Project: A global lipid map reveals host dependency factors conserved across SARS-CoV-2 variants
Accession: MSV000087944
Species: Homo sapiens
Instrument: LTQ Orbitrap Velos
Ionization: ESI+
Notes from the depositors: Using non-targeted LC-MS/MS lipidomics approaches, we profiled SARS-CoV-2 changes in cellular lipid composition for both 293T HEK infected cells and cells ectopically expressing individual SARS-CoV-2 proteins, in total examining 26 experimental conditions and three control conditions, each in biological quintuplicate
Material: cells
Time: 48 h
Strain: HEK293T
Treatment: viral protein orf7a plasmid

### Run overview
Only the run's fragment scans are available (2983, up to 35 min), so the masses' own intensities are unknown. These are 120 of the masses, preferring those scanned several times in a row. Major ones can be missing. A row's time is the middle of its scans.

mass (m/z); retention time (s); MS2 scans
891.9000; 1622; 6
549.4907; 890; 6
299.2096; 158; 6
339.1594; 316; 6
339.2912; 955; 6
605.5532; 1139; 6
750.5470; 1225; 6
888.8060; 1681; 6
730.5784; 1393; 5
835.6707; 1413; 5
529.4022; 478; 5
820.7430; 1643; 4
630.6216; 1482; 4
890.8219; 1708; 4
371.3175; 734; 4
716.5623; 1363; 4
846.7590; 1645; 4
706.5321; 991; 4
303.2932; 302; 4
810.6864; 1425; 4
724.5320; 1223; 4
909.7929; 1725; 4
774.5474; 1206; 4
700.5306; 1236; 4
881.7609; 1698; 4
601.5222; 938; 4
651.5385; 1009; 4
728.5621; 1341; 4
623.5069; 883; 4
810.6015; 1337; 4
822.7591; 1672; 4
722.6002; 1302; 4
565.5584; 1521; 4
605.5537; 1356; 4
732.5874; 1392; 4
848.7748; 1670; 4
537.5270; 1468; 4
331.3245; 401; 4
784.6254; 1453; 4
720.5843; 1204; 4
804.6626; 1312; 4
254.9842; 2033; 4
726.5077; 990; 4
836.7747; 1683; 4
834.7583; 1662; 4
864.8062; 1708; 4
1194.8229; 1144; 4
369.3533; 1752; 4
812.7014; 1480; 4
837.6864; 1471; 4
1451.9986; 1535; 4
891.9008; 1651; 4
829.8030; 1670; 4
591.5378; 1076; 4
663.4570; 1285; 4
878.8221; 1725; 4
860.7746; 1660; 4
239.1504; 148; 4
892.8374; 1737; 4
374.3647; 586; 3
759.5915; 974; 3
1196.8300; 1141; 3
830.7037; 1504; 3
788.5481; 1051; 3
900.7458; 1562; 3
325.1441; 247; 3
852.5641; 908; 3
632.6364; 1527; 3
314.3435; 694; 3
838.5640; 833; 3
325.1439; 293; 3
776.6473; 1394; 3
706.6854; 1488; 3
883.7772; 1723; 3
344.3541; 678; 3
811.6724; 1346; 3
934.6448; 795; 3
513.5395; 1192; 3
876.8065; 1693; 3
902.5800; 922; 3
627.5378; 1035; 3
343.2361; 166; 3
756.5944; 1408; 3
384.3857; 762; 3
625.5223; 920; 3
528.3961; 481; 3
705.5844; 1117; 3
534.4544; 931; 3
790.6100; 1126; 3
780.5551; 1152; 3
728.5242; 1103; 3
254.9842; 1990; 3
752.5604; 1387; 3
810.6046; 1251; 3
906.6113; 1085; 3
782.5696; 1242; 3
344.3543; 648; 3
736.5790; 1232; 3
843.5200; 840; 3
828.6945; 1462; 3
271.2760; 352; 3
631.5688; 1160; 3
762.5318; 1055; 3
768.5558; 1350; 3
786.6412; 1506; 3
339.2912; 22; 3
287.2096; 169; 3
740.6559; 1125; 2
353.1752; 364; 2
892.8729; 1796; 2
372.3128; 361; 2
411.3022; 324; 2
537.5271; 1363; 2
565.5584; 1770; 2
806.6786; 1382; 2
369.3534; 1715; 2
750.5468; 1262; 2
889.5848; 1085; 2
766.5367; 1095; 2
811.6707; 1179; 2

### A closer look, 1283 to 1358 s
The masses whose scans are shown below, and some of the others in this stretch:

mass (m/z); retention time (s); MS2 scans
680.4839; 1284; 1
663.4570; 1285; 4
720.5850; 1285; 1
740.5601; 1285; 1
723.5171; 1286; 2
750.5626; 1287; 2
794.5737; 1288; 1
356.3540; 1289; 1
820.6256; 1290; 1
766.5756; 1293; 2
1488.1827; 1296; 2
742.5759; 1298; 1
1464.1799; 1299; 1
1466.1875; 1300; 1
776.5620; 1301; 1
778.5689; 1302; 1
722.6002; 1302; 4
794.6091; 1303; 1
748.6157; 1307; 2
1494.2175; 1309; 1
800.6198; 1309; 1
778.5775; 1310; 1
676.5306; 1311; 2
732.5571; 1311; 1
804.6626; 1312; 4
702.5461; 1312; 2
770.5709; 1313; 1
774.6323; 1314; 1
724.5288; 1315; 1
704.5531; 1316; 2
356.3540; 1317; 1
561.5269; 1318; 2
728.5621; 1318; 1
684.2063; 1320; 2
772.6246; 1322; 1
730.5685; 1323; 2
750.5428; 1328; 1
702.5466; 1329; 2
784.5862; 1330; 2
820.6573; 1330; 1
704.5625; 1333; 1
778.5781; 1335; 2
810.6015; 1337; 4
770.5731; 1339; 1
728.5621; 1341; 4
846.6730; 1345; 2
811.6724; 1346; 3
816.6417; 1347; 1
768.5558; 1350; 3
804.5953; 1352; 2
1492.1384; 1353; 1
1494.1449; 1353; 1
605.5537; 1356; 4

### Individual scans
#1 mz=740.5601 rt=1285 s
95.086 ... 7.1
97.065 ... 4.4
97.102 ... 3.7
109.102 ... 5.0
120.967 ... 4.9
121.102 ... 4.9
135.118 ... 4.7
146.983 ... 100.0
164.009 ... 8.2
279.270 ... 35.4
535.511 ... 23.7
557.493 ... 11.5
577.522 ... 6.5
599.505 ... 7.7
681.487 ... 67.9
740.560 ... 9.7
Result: Ion C40H80NNaO7P+, likely [M+Na]+ of C40H80NO7P; structure open. (p = 0.88). Likely class: Glycerophospholipids.
Annotated peaks:
740.560 C40H80NNaO7P+ precursor
681.487 C37H71NaO7P+ (C3H9N lost)
577.522 C37H69O4+
557.493 C35H66NaO3+
535.511 C35H67O3+
279.270 C19H35O+
164.009 C2H8NNaO4P+
146.983 C2H5NaO4P+
135.118 C10H15+
121.102 C9H13+
109.102 C8H13+
97.065 C6H9O+
95.086 C7H11+

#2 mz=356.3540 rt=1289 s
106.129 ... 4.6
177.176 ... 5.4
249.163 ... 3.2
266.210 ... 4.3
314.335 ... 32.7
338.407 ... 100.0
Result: Best ion formula, uncertain: C22H46NO2+. Some main peaks are unassigned, so the spectrum may be mixed.

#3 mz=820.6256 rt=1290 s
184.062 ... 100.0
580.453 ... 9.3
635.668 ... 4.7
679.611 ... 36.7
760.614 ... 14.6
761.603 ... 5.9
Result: Best ion formula, uncertain: C48H87NO7P+.
Annotated peaks:
580.453 C34H63NO4P+
184.062 C8H10NO4+

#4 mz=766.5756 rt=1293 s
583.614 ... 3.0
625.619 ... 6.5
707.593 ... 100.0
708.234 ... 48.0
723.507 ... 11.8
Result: Best ion formula, uncertain: C44H81NO7P+. This scan alone may not settle the call. Some main peaks are unassigned, so the spectrum may be mixed.

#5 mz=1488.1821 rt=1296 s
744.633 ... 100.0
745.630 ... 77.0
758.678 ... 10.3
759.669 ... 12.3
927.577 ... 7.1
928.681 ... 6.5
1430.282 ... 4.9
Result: Best ion formula, uncertain: C84H165N2O14P2+. Another ion of the same compound would help confirm this. Some main peaks are unassigned, so the spectrum may be mixed.

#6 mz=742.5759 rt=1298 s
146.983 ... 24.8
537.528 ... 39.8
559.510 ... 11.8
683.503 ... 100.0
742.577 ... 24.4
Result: Ion C40H82NNaO7P+, likely [M+Na]+ of C40H82NO7P; structure open. (p = 0.95). Likely class: Glycerophospholipids.
Annotated peaks:
742.577 C40H82NNaO7P+ precursor
683.503 C37H73NaO7P+ (C3H9N lost)
559.510 C35H68NaO3+
537.528 C35H69O3+
146.983 C2H5NaO4P+

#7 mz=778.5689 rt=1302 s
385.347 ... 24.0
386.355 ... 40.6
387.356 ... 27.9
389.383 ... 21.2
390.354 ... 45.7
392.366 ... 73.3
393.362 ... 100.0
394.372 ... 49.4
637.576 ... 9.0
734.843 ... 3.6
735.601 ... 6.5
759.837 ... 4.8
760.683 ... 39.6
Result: The ion is C45H79NO7P+. What was isolated is the M+2 isotope of that ion.

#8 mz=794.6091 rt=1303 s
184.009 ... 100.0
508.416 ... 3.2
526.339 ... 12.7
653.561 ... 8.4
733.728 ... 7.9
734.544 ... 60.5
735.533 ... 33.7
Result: A weak lead: PC O-36:2, C44H86NO7P, [M+Na]+. This scan alone may not settle the call. (p = 0.57).
Annotated peaks:
735.533 C41H77NaO7P+ (C3H9N lost)

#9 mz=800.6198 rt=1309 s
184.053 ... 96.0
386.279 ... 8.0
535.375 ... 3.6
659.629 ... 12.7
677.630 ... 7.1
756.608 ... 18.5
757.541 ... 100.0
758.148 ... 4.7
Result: Best ion formula, uncertain: C45H87NO8P+. (p = 0.61)

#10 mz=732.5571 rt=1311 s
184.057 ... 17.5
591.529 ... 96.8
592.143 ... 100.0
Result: The ion is C40H79NO8P+.

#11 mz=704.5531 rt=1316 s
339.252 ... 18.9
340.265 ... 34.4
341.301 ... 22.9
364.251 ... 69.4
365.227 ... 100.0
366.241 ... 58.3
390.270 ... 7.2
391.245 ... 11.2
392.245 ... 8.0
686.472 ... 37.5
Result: Best ion formula, uncertain: C39H77NO7P+. What was isolated is the M+2 isotope of that ion. (p = 0.55)

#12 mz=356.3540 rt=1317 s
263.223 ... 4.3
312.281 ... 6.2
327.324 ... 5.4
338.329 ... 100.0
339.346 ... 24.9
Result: The ion is C22H46NO2+. This scan alone may not settle the call. Some main peaks are unassigned, so the spectrum may be mixed.

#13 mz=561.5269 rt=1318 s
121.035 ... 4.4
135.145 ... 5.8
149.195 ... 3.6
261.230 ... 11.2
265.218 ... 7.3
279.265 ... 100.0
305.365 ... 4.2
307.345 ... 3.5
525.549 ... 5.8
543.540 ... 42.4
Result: Best ion formula, uncertain: C37H69O3+. This scan alone may not settle the call. Some main peaks are unassigned, so the spectrum may be mixed.

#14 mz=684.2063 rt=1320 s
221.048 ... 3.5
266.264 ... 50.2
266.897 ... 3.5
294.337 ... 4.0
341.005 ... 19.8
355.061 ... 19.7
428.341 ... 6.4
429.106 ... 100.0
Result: Reads as siloxane background ion. This scan alone may not settle the call. (p = 0.93)

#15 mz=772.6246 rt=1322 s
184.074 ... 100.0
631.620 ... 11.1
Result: [M+H]+ of PC O-36:2, C44H86NO7P (rule-based lipid annotation). Only the total of carbons and double bonds is known.
Annotated peaks:
631.620 C39H84O3P+
184.074 C5H15NO4P+

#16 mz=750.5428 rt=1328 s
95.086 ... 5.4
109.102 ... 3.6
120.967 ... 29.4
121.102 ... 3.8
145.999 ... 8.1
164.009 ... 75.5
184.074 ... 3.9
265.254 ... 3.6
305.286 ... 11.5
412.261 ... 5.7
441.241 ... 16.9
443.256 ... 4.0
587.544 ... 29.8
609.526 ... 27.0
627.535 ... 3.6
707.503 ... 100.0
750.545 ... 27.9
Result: Fragments with one fitting formula: 95.086 C7H11+. Formula candidates: C41H78NNaO7P+ 0.11. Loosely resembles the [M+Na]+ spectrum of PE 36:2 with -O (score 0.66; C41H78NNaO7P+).

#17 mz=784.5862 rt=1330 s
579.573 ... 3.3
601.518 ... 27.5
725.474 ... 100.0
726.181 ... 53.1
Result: Best ion formula, uncertain: C42H84NNaO8P+. This scan alone may not settle the call. Some main peaks are unassigned, so the spectrum may be mixed.

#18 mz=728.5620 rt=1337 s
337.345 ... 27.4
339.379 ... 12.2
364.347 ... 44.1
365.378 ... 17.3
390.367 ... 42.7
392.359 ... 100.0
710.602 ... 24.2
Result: Best ion formula, uncertain: C41H79NO7P+. This scan alone may not settle the call.

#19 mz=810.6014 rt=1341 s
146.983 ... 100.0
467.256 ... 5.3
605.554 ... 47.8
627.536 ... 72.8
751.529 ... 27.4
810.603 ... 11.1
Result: The ion is C44H86NNaO8P+. This scan alone may not settle the call. (p = 0.91).
Annotated peaks:
810.603 C44H86NNaO8P+ precursor
751.529 C41H77NaO8P+ (C3H9N lost)
605.554 C39H73O4+
467.256 C23H41NaO6P+
146.983 C2H5NaO4P+

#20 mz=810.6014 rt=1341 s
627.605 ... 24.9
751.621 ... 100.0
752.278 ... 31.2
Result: Best ion formula, uncertain: C44H86NNaO8P+. This scan alone may not settle the call. Some main peaks are unassigned, so the spectrum may be mixed.

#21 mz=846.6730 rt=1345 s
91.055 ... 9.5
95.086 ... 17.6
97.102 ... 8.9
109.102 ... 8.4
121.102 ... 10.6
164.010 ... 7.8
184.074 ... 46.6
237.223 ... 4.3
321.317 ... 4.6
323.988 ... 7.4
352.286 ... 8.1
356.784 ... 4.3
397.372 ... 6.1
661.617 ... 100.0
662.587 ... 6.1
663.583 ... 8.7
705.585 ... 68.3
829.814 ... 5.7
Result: Fragments with one fitting formula: 121.102 C9H13+, 109.102 C8H13+, 97.102 C7H13+, 95.086 C7H11+, 91.055 C7H7+.

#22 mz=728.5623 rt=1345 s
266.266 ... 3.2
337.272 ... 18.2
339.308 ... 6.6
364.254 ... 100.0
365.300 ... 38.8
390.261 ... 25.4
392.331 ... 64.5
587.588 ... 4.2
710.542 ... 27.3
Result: Best ion formula, uncertain: C41H79NO7P+. (p = 0.82). Likely class: Glycerophospholipids.
Annotated peaks:
392.331 C21H47NO3P+
339.308 C25H39+

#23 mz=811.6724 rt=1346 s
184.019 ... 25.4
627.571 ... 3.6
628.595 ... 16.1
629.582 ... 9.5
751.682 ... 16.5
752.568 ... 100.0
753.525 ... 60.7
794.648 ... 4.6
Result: Best ion formula, uncertain: C47H92N2O6P+. This scan alone may not settle the call. Some main peaks are unassigned, so the spectrum may be mixed.

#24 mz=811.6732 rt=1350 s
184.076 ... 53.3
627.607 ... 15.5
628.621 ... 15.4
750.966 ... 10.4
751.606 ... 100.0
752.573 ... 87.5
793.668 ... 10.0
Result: A weak lead: SM 42:3;O2, C47H91N2O6P, [M+H]+. This scan alone may not settle the call. (p = 0.69).
Annotated peaks:
751.606 C45H84O6P+ (C2H8N2 lost)
184.076 C12H10NO+

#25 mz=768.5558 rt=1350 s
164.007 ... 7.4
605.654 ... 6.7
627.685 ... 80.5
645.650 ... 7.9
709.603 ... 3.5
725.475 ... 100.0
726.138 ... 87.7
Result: Best ion formula, uncertain: C41H80NNaO8P+. Some main peaks are unassigned, so the spectrum may be mixed.

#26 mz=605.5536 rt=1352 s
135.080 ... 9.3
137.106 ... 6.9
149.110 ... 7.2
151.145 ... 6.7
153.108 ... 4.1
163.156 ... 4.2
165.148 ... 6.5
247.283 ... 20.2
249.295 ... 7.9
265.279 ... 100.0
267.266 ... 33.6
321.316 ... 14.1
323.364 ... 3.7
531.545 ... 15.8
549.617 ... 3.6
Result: Best ion formula, uncertain: C39H73O4+. Some main peaks are unassigned, so the spectrum may be mixed.

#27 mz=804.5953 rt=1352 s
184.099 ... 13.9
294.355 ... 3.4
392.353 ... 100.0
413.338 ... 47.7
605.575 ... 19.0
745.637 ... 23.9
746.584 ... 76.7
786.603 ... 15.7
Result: Best ion formula, uncertain: C47H83NO7P+. This scan alone may not settle the call.

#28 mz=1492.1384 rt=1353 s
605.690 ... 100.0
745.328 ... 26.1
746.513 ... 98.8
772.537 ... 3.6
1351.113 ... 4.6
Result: Best ion formula, uncertain: C82H161N2O16P2+. Another ion of the same compound would help confirm this. Some main peaks are unassigned, so the spectrum may be mixed.

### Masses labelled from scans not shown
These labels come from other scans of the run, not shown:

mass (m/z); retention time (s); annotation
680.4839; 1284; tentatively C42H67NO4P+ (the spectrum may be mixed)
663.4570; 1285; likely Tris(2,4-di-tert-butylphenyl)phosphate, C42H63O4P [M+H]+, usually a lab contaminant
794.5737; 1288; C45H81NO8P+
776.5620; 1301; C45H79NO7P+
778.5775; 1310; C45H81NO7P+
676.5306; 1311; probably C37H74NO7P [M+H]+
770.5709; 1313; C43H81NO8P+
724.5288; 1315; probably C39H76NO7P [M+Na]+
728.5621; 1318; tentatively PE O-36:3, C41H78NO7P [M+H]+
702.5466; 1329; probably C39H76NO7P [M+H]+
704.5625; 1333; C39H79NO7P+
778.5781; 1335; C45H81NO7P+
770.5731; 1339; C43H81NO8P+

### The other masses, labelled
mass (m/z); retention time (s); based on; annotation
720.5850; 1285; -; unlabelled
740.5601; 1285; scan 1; probably C40H80NO7P [M+Na]+
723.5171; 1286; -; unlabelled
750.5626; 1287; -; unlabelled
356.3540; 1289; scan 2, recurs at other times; tentatively C22H46NO2+ (the spectrum may be mixed) (perhaps background, or a peak's tail)
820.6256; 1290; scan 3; tentatively C48H87NO7P+
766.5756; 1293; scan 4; tentatively C44H81NO7P+ (the spectrum may be mixed)
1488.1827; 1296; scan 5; tentatively C84H165N2O14P2+ (the spectrum may be mixed)
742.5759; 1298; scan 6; probably C40H82NO7P [M+Na]+
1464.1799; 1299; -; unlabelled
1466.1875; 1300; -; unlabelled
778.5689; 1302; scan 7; perhaps an isotope peak of C45H79NO7P+
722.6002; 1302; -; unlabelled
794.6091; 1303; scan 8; tentatively PC O-36:2, C44H86NO7P [M+Na]+
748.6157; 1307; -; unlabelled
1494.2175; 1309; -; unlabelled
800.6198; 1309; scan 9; tentatively C45H87NO8P+
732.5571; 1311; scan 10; probably C40H79NO8P+
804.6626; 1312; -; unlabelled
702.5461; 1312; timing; probably [M+H]+ of the molecule that gives 724.5288 (C39H76NO7P)
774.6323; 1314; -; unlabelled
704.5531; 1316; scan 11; perhaps an isotope peak of C39H77NO7P+
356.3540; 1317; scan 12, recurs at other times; probably C22H46NO2+ (the spectrum may be mixed) (perhaps background, or a peak's tail)
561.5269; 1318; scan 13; tentatively C37H69O3+ (the spectrum may be mixed)
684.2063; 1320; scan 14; probably a siloxane background ion
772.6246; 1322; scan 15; PC O-36:2, C44H86NO7P [M+H]+
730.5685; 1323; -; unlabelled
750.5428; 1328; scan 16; unlabelled
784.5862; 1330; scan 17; tentatively C42H84NNaO8P+ (the spectrum may be mixed)
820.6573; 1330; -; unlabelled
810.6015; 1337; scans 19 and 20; probably C44H86NNaO8P+
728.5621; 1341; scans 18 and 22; tentatively C41H79NO7P+
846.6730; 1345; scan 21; unlabelled
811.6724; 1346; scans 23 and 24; tentatively SM 42:3;O2, C47H91N2O6P [M+H]+
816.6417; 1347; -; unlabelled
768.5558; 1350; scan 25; tentatively C41H80NNaO8P+ (the spectrum may be mixed)
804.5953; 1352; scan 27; tentatively C47H83NO7P+
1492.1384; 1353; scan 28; tentatively C82H161N2O16P2+ (the spectrum may be mixed)
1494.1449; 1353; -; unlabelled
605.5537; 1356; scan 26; tentatively C39H73O4+ (the spectrum may be mixed)

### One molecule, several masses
- At 1315 s, 2 masses probably come from one molecule, C39H76NO7P: 724.5288 [M+Na]+ and 702.5461 [M+H]+.